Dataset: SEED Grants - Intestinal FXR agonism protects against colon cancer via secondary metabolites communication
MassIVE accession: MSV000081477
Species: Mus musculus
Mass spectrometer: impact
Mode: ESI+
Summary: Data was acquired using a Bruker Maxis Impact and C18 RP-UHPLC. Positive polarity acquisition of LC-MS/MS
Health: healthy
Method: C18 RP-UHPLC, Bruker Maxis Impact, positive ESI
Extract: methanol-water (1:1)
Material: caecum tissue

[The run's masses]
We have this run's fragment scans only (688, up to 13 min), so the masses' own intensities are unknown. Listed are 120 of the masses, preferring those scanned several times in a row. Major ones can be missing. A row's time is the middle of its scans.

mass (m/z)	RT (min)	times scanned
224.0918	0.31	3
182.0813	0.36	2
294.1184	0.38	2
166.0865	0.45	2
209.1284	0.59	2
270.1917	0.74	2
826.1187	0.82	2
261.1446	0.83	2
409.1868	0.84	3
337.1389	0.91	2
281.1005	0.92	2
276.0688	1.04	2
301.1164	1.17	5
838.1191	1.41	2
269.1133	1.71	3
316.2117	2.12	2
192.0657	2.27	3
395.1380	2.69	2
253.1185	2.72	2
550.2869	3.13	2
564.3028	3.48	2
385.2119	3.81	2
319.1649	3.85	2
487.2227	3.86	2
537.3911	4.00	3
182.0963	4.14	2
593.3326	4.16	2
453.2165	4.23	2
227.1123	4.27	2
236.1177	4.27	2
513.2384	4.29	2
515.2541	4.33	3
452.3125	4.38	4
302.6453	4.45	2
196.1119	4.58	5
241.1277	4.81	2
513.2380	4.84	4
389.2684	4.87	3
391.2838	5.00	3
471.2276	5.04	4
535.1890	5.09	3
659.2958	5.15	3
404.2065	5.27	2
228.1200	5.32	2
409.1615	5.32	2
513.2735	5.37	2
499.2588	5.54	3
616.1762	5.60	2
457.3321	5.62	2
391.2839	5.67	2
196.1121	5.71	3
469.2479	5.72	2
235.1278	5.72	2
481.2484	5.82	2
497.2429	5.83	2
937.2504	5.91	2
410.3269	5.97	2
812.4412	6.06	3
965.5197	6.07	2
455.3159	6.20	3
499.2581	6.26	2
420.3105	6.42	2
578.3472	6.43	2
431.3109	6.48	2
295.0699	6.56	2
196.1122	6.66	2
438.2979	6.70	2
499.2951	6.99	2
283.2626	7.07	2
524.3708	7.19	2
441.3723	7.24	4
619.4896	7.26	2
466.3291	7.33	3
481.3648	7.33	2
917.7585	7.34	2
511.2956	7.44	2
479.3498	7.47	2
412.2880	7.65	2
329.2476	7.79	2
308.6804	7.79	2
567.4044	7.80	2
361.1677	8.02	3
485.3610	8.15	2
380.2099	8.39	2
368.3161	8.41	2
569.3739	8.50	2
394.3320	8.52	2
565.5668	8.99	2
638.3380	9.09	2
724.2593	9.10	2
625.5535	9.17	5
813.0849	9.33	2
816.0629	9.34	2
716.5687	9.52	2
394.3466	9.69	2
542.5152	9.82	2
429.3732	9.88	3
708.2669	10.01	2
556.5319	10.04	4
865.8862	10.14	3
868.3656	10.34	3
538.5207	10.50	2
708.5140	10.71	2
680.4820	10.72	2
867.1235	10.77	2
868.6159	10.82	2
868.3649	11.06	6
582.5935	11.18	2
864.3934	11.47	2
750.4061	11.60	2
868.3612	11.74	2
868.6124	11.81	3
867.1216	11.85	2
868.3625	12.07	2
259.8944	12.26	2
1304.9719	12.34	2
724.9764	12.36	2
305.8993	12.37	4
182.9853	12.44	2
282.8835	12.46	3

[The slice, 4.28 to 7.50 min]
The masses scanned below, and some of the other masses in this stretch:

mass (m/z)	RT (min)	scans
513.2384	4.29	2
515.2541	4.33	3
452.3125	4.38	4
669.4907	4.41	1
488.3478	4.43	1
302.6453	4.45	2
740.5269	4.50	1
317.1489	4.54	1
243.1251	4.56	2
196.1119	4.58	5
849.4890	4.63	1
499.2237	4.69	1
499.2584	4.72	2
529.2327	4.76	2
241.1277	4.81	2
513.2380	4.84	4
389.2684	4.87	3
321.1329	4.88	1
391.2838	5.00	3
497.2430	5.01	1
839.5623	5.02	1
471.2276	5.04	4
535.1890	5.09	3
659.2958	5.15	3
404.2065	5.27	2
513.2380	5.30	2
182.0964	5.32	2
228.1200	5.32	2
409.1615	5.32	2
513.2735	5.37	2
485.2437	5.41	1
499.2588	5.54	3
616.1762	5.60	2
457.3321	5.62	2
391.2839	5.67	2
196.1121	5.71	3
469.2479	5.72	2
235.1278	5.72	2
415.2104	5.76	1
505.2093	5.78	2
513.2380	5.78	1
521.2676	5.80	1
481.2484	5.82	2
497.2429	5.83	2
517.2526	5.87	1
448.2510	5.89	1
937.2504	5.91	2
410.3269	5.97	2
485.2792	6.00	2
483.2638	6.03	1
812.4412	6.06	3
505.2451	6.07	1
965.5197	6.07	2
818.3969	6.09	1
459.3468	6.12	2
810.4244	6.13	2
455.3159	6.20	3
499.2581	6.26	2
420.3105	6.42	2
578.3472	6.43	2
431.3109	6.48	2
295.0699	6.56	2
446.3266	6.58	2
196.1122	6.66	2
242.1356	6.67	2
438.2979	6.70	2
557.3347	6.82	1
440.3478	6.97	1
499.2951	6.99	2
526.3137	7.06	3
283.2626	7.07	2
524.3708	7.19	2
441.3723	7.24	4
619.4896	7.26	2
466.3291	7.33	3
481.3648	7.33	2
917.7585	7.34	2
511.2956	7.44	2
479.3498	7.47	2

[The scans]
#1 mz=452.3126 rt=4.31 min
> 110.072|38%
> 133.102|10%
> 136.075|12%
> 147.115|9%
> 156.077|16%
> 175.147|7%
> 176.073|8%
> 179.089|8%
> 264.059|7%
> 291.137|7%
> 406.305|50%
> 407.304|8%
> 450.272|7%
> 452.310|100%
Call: Composition C24H42N3O5+; not identified further. A better scan would help confirm this.

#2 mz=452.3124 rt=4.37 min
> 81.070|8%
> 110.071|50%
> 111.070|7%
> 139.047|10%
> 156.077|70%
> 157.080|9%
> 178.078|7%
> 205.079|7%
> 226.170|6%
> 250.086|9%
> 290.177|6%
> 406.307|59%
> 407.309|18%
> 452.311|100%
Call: Ion C24H42N3O5+, likely [M+H]+ of C24H41N3O5; structure open. Likely class: Carboxylic acids and derivatives.
Candidates for C24H41N3O5 [M+H]+, with the chance of each: O=C(O)CCCCCCCCCCCCCCCCC(=O)NC(Cc1cnc[nH]1)C(=O)O (in silico) 13%; other 87%
Peak assignments: m/z 81.070 C6H9+; m/z 110.071 C5H8N3+; m/z 156.077 C6H10N3O2+; m/z 290.177 C17H24NO3+; m/z 406.307 C23H40N3O3+ (loss of CH2O2); m/z 452.311 C24H42N3O5+ precursor

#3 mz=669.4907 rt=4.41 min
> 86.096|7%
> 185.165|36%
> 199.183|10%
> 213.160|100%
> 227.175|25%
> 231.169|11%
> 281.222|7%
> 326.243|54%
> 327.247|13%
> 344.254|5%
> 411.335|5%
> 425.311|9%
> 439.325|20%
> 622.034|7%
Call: Ion C34H65N6O7+, likely [M+H]+ of C34H64N6O7; structure open.
Peak assignments: m/z 86.096 C5H12N+; m/z 185.165 C10H21N2O+; m/z 213.160 C11H21N2O2+; m/z 227.175 C12H23N2O2+; m/z 231.169 C11H23N2O3+; m/z 281.222 C16H29N2O2+; m/z 326.243 C17H32N3O3+; m/z 344.254 C17H34N3O4+

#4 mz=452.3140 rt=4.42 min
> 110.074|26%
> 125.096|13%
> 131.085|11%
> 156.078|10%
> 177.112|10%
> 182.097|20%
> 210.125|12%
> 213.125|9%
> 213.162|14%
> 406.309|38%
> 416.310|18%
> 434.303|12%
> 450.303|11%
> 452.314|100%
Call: Tentative composition C24H42N3O5+. A better scan would help confirm this.

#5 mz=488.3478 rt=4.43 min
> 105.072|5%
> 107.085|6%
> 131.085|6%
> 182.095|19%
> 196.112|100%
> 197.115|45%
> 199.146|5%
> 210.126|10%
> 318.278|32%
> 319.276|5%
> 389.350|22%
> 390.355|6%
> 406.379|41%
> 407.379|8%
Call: By mass alone: 131.085 C10H11+, 107.085 C8H11+.

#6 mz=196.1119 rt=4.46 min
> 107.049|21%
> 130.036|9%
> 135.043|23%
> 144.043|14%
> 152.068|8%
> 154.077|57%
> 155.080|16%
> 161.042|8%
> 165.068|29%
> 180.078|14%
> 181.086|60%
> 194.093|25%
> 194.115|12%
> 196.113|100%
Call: Tentative composition C14H14N+. The call may need more than this one scan. Much of the strong signal is not assigned to this ion.

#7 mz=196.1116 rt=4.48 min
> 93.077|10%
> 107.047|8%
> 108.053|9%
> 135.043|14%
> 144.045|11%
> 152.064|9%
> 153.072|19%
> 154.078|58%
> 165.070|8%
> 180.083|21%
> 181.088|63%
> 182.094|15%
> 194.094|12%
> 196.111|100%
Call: Tentative composition C14H14N+. May be an in-source fragment.

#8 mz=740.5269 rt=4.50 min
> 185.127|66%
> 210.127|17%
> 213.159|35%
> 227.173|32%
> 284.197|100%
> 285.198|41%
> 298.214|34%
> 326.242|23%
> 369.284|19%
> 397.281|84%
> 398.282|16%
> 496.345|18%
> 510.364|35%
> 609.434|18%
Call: Ion C37H70N7O8+, likely [M+H]+ of C37H69N7O8; structure open. A better scan would help confirm this.
Peak assignments: m/z 210.127 C15H16N+; m/z 284.197 C14H26N3O3+; m/z 326.242 C15H30N6O2+•; m/z 496.345 C20H46N7O7+

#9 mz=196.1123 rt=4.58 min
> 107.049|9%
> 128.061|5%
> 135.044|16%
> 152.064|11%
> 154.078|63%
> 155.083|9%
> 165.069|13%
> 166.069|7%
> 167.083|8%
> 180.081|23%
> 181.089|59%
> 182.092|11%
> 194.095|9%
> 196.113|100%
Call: Tentative composition C14H14N+. The call may need more than this one scan.
Peak assignments: m/z 154.078 C12H10+•; m/z 165.069 C13H9+ (loss of CH5N); m/z 180.081 C13H10N+ (loss of CH4); m/z 181.089 C13H11N+•; m/z 196.113 C14H14N+ precursor

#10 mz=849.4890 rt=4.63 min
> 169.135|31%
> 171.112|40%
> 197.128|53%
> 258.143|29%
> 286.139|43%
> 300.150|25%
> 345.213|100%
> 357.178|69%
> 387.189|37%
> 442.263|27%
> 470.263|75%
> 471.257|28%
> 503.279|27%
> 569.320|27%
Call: No confident match or formula.

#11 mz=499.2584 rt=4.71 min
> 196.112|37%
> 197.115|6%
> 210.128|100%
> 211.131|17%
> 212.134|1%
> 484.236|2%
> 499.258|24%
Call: Ion C31H35N2O4+, likely [M+H]+ of C31H34N2O4; structure open.
Candidates for C31H34N2O4 [M+H]+, with the chance of each: CN(C)c1ccc(-c2ccc(CN(C(=O)C3CCCCC3)c3cccc(C=CC(=O)OO)c3)cc2)cc1 (in silico) 11%; COC(=O)C=Cc1cccc(N(Cc2ccc(-c3ccc(N(C)C)cc3)cc2)C(=O)C2CCOCC2)c1 7%; other 82%
Peak assignments: m/z 196.112 C14H14N+; m/z 210.128 C15H16N+; m/z 499.258 C31H35N2O4+ precursor

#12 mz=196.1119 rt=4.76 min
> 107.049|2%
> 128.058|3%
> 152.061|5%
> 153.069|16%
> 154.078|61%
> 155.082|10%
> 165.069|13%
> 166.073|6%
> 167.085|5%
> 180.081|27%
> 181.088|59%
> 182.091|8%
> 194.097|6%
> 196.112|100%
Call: Composition C14H14N+; not identified further.
Peak assignments: m/z 153.069 C12H9+ (loss of C2H5N); m/z 154.078 C12H10+•; m/z 165.069 C13H9+ (loss of CH5N); m/z 167.085 C13H11+ (loss of CH3N); m/z 180.081 C13H10N+ (loss of CH4); m/z 181.088 C13H11N+•; m/z 196.112 C14H14N+ precursor

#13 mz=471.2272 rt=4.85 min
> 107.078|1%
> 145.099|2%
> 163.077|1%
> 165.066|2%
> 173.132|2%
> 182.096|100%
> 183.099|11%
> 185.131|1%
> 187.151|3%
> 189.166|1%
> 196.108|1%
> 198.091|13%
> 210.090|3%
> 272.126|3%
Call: Tentative composition C29H31N2O4+.
Candidates for C29H30N2O4 [M+H]+, with the chance of each: CN(CCC1CCc2c(cccc2C(=O)C(=O)O)C1)C(=O)CN(c1ccccc1)c1ccccc1 15%; other 85%
Peak assignments: m/z 182.096 C13H12N+; m/z 198.091 C13H12NO+

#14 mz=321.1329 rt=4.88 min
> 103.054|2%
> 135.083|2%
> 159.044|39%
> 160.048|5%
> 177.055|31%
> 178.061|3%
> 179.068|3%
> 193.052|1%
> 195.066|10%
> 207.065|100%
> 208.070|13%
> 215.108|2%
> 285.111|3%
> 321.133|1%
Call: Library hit: mycophenolic acid; C17H20O6; [M+H]+; COc1c(C)c2c(c(O)c1CC=C(C)CCC(=O)O)C(=O)OC2. Belongs to Organoheterocyclic compounds > Isocoumarans.
Peak assignments: m/z 103.054 C8H7+; m/z 159.044 C10H7O2+; m/z 177.055 C10H9O3+; m/z 195.066 C10H11O4+; m/z 207.065 C11H11O4+; m/z 321.133 C17H21O6+ precursor

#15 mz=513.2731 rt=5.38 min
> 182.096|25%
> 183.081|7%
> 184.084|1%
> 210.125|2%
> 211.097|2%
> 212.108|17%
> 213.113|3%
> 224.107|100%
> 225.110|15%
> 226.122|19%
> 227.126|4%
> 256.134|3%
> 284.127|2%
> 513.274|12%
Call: Tentative composition C32H37N2O4+. A better scan would help confirm this.
Peak assignments: m/z 182.096 C13H12N+; m/z 183.081 C13H11O+; m/z 212.108 C14H14NO+; m/z 224.107 C15H14NO+; m/z 226.122 C15H16NO+; m/z 513.274 C32H37N2O4+ precursor

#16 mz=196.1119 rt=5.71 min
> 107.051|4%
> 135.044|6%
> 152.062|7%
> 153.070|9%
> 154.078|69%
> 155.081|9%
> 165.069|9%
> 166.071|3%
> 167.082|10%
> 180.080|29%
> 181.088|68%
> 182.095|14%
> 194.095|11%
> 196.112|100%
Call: Composition C14H14N+; not identified further.
Peak assignments: m/z 153.070 C12H9+ (loss of C2H5N); m/z 154.078 C12H10+•; m/z 165.069 C13H9+ (loss of CH5N); m/z 180.080 C13H10N+ (loss of CH4); m/z 181.088 C13H11N+•; m/z 196.112 C14H14N+ precursor

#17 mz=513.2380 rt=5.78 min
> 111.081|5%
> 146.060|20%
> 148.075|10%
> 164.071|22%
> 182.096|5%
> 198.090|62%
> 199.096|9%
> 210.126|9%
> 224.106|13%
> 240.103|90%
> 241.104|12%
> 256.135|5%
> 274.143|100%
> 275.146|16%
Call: Ranked ion formulas (unconfirmed): C23H37N4O7S+, score 0.16.

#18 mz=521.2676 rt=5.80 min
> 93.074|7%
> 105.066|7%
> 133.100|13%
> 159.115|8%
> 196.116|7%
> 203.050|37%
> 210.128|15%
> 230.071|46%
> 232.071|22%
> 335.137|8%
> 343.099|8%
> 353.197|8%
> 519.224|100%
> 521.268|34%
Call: By mass alone: 133.100 C10H13+, 105.066 C3H9N2O2+.

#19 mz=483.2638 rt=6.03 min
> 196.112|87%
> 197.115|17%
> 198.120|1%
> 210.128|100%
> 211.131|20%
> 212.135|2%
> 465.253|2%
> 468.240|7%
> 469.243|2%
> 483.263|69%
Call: [M+H]+ of C31H34N2O3; best candidate, uncertain: CN(C)c1ccc(-c2ccc(CN(C(=O)C3CCCCC3)c3cccc(C=CC(=O)O)c3)cc2)cc1.
Candidates for C31H34N2O3 [M+H]+, with the chance of each: CN(C)c1ccc(-c2ccc(CN(C(=O)C3CCCCC3)c3cccc(C=CC(=O)O)c3)cc2)cc1 70%; CN(C)c1ccc(-c2ccc(CC3(C(=O)Nc4cccc(C=CC(=O)O)c4)CCCCC3)cc2)cc1 4%; other 26%
Peak assignments: m/z 196.112 C14H14N+; m/z 210.128 C15H16N+; m/z 483.263 C31H35N2O3+ precursor

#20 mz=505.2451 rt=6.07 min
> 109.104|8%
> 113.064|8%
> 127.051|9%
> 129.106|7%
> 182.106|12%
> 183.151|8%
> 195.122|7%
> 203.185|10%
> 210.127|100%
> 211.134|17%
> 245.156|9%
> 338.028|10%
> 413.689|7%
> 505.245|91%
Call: Comes out with scan 19, and together they fit one molecule, C31H34N2O3, as [M+H]+ there and [M+Na]+ here. [M+Na]+ of C31H34N2O3; best candidate, uncertain: CN(C)c1ccc(-c2ccc(CN(C(=O)C3CCCCC3)c3cccc(C=CC(=O)O)c3)cc2)cc1. Another ion of the same compound would help confirm this.
Peak assignments: m/z 127.051 C5H7N2O2+; m/z 210.127 C13H17NNa+; m/z 211.134 C13H18NNa+•; m/z 505.245 C31H34N2NaO3+ precursor

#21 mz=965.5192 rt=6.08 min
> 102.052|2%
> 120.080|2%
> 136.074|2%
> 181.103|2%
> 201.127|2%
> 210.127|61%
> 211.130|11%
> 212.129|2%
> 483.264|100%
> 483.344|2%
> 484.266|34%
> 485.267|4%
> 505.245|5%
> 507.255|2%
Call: Elutes with scan 19, and the two masses fit one molecule, C31H34N2O3, as [M+H]+ there and [2M+H]+ here. [2M+H]+ of C31H34N2O3; best candidate, uncertain: CN(C)c1ccc(-c2ccc(CN(C(=O)C3CCCCC3)c3cccc(C=CC(=O)O)c3)cc2)cc1. Another ion of the same compound would help confirm this.
Peak assignments: m/z 210.127 C15H16N+; m/z 483.264 C31H35N2O3+; m/z 505.245 C28H33N4O5+

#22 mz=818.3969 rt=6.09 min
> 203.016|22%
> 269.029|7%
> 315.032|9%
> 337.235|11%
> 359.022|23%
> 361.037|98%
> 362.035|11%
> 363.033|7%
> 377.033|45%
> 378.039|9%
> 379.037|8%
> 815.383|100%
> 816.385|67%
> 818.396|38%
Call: Ion C41H62NaO15+, likely [M+Na]+ of C41H62O15; structure open. The selected precursor is its M+1 isotope peak.

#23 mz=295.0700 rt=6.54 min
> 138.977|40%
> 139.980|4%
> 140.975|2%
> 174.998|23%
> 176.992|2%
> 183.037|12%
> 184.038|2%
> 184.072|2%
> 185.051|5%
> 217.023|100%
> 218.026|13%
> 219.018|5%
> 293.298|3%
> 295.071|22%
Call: [M+H]+ of C18H15PS, probably Triphenylphosphine sulfide, S=P(c1ccccc1)(c1ccccc1)c1ccccc1. Likely class: Benzene and substituted derivatives.
Candidates for C18H15PS [M+H]+, with the chance of each: Triphenylphosphine sulfide, S=P(c1ccccc1)(c1ccccc1)c1ccccc1 81%; 2-diphenylphosphanylbenzenethiol, Sc1ccccc1P(c1ccccc1)c1ccccc1 4%; other 15%
Peak assignments: m/z 138.977 C6H4PS+; m/z 183.037 C12H8P+; m/z 185.051 C12H10P+; m/z 217.023 C12H10PS+ (loss of C6H6); m/z 295.071 C18H16PS+ precursor

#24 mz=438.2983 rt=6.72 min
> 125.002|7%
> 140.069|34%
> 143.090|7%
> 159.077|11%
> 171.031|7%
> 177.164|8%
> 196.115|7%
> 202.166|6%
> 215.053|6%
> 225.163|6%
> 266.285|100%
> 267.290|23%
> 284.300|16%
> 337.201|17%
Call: Tentative composition C21H45NO6P+.
Peak assignments: m/z 177.164 C13H21+; m/z 225.163 C17H21+; m/z 266.285 C18H36N+

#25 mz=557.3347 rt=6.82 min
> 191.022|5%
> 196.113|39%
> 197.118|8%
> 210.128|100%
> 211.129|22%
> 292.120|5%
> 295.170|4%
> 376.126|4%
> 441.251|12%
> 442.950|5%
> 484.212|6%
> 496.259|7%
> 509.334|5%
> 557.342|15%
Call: Ranked ion formulas (unconfirmed): C28H50N2O7P+, score 0.26.

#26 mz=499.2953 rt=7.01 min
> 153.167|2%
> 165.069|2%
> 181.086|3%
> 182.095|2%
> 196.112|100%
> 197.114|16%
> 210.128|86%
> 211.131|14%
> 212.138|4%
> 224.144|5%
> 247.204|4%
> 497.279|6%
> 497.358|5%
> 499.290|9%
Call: Tentative composition C32H39N2O3+.
Candidates for C32H38N2O3 [M+H]+, with the chance of each: COC(=O)CCc1cccc(N(Cc2ccc(-c3ccc(N(C)C)cc3)cc2)C(=O)C2CCCCC2)c1 26%; other 74%
Peak assignments: m/z 196.112 C14H14N+; m/z 210.128 C15H16N+; m/z 224.144 C16H18N+; m/z 499.290 C32H39N2O3+ precursor

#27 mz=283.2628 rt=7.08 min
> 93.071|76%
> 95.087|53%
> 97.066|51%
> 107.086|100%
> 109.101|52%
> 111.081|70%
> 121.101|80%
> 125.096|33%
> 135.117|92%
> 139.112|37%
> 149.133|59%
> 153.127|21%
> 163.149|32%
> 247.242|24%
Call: Ion C18H35O2+, likely [M+H]+ of C18H34O2; structure open. Likely class: Fatty Acyls.
Peak assignments: m/z 93.071 C7H9+; m/z 97.066 C6H9O+; m/z 107.086 C8H11+; m/z 109.101 C8H13+; m/z 111.081 C7H11O+; m/z 121.101 C9H13+; m/z 125.096 C8H13O+; m/z 135.117 C10H15+; m/z 139.112 C9H15O+; m/z 149.133 C11H17+; m/z 153.127 C10H17O+; m/z 247.242 C18H31+ (loss of 2 H2O)

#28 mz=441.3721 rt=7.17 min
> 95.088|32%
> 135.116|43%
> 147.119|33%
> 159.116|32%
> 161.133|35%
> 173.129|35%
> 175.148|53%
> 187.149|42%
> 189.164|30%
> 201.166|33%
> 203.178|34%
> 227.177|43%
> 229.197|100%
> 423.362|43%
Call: Composition C30H49O2+; not identified further. A better scan would help confirm this.

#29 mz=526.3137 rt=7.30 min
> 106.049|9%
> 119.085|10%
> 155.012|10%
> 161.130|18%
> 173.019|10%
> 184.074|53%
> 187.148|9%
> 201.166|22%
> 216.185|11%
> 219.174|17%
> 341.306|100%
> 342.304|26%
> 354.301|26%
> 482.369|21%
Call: Probably LPS 18:0, C24H48NO9P, as [M+H]+.
Peak assignments: m/z 106.049 C3H8NO3+; m/z 119.085 C9H11+; m/z 184.074 C5H15NO4P+; m/z 187.148 C14H19+; m/z 219.174 C15H23O+; m/z 341.306 C21H41O3+; m/z 354.301 C21H40NO3+

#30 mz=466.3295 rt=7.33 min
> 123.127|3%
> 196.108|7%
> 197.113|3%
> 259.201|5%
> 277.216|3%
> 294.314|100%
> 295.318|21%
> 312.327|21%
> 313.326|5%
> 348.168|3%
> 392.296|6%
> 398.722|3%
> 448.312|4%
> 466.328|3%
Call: Probably LPE O-18:1, C23H48NO6P, as [M+H]+. A better scan would help confirm this.
Peak assignments: m/z 294.314 C20H40N+; m/z 312.327 C20H42NO+; m/z 466.328 C23H49NO6P+ precursor

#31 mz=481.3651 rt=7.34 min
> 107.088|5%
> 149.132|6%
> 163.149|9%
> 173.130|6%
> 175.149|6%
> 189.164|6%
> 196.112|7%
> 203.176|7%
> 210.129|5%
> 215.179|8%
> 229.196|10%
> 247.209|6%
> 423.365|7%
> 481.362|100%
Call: By mass alone: 163.149 C12H19+, 149.132 C11H17+.

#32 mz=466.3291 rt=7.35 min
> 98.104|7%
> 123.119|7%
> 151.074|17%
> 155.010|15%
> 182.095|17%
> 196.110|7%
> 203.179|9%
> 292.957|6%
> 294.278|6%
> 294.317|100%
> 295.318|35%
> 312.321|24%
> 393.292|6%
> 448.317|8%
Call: Ion C23H49NO6P+, likely [M+H]+ of C23H48NO6P; structure open. Likely class: Glycerophospholipids.
Peak assignments: m/z 155.010 C3H8O5P+; m/z 182.095 C6H17NO3P+; m/z 196.110 C7H19NO3P+; m/z 203.179 C15H23+; m/z 294.278 C19H36NO+; m/z 294.317 C20H40N+; m/z 448.317 C23H47NO5P+ (loss of H2O)

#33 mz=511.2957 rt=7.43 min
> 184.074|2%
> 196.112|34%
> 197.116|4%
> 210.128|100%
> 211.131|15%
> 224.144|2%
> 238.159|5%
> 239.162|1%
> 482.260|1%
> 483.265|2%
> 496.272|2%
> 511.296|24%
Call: [M+H]+ of C33H38N2O3; best candidate, uncertain: CCOC(=O)C=Cc1cccc(N(Cc2ccc(-c3ccc(N(C)C)cc3)cc2)C(=O)C2CCCCC2)c1.
Candidates for C33H38N2O3 [M+H]+, with the chance of each: CCOC(=O)C=Cc1cccc(N(Cc2ccc(-c3ccc(N(C)C)cc3)cc2)C(=O)C2CCCCC2)c1 53%; other 47%
Peak assignments: m/z 196.112 C14H14N+; m/z 210.128 C15H16N+; m/z 238.159 C17H20N+; m/z 511.296 C33H39N2O3+ precursor

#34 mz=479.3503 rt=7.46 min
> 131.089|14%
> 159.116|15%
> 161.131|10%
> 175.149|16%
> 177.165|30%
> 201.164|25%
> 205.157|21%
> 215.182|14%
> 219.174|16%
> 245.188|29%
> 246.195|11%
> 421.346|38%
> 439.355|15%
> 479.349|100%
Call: Tentative composition C30H48NaO3+. A better scan would help confirm this.
Peak assignments: m/z 177.165 C13H21+; m/z 201.164 C15H21+; m/z 205.157 C12H22NaO+; m/z 219.174 C15H23O+; m/z 245.188 C15H26NaO+; m/z 479.349 C30H48NaO3+ precursor

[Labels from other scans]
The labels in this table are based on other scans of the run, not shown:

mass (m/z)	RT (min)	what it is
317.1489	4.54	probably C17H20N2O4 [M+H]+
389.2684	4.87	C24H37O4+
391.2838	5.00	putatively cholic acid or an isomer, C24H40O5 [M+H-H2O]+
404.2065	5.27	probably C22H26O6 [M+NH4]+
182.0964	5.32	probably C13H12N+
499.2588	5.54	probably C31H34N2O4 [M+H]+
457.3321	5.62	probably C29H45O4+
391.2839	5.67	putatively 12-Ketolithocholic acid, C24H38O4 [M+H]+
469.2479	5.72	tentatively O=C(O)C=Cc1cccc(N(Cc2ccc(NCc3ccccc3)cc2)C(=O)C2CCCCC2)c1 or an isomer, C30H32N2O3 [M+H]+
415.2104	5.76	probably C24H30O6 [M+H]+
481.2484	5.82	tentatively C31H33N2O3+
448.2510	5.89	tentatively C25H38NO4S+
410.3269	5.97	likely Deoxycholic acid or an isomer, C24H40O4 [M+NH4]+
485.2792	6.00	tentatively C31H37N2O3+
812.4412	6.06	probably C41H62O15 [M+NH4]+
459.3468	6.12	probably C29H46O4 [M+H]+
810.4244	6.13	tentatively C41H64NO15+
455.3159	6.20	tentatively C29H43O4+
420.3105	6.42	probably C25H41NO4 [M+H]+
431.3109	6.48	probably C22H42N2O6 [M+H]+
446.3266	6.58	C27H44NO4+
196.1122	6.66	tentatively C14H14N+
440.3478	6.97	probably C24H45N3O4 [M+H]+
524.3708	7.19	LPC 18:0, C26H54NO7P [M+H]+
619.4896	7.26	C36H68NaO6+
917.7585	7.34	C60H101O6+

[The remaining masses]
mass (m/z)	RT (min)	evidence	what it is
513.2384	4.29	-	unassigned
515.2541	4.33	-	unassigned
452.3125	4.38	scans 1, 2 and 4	probably C24H41N3O5 [M+H]+
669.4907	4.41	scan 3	probably C34H64N6O7 [M+H]+
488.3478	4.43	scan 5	unassigned
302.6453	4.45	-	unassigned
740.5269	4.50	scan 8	probably C37H69N7O8 [M+H]+
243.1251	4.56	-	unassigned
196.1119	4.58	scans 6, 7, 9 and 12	tentatively C14H14N+ (the spectrum may be mixed)
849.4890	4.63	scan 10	unassigned
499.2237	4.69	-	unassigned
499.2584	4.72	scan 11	probably C31H34N2O4 [M+H]+
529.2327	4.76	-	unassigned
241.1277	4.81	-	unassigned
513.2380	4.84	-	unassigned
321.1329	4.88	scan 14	putatively mycophenolic acid, C17H20O6 [M+H]+
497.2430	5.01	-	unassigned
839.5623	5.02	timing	probably [2M+Na]+ of the molecule that gives 391.2838 (putatively cholic acid or an isomer)
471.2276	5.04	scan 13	tentatively C29H31N2O4+
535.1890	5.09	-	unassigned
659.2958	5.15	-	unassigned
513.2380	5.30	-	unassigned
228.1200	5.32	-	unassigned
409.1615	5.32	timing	probably [M+Na]+ of the molecule that gives 404.2065 (C22H26O6)
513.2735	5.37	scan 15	tentatively C32H37N2O4+
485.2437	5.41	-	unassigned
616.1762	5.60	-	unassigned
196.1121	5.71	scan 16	C14H14N+
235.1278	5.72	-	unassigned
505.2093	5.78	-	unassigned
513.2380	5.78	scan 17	unassigned
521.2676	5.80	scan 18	unassigned
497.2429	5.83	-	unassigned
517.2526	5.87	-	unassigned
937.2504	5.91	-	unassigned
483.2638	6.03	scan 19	tentatively CN(C)c1ccc(-c2ccc(CN(C(=O)C3CCCCC3)c3cccc(C=CC(=O)O)c3)cc2)cc1, C31H34N2O3 [M+H]+
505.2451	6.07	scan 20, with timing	probably [M+Na]+ of the molecule that gives 483.2638 (C31H34N2O3)
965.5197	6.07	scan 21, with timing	probably [2M+H]+ of the molecule that gives 483.2638 (C31H34N2O3)
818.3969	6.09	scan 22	perhaps an isotope peak of C41H62NaO15+
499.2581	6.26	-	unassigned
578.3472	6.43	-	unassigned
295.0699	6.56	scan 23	likely Triphenylphosphine sulfide, C18H15PS [M+H]+, usually a lab contaminant
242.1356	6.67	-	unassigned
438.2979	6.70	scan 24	tentatively C21H45NO6P+
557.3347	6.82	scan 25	unassigned
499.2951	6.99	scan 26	tentatively C32H39N2O3+
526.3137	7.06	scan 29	likely LPS 18:0, C24H48NO9P [M+H]+
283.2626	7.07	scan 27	probably C18H34O2 [M+H]+
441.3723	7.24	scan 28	probably C30H49O2+
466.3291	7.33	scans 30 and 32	likely LPE O-18:1, C23H48NO6P [M+H]+
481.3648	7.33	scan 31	unassigned
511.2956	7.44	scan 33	tentatively CCOC(=O)C=Cc1cccc(N(Cc2ccc(-c3ccc(N(C)C)cc3)cc2)C(=O)C2CCCCC2)c1, C33H38N2O3 [M+H]+
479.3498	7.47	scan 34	tentatively C30H48NaO3+

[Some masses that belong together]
- At 5.00 min, 2 masses probably come from one molecule, putatively cholic acid or an isomer (C24H40O5): 391.2838 [M+H-H2O]+ and 839.5623 [2M+Na]+.
- At 5.27 min, 2 masses probably come from one molecule, C22H26O6: 404.2065 [M+NH4]+ and 409.1615 [M+Na]+.
- At 6.03 min, 3 masses probably come from one molecule, tentatively CN(C)c1ccc(-c2ccc(CN(C(=O)C3CCCCC3)c3cccc(C=CC(=O)O)c3)cc2)cc1 (C31H34N2O3): 483.2638 [M+H]+, 505.2451 [M+Na]+ and 965.5197 [2M+H]+.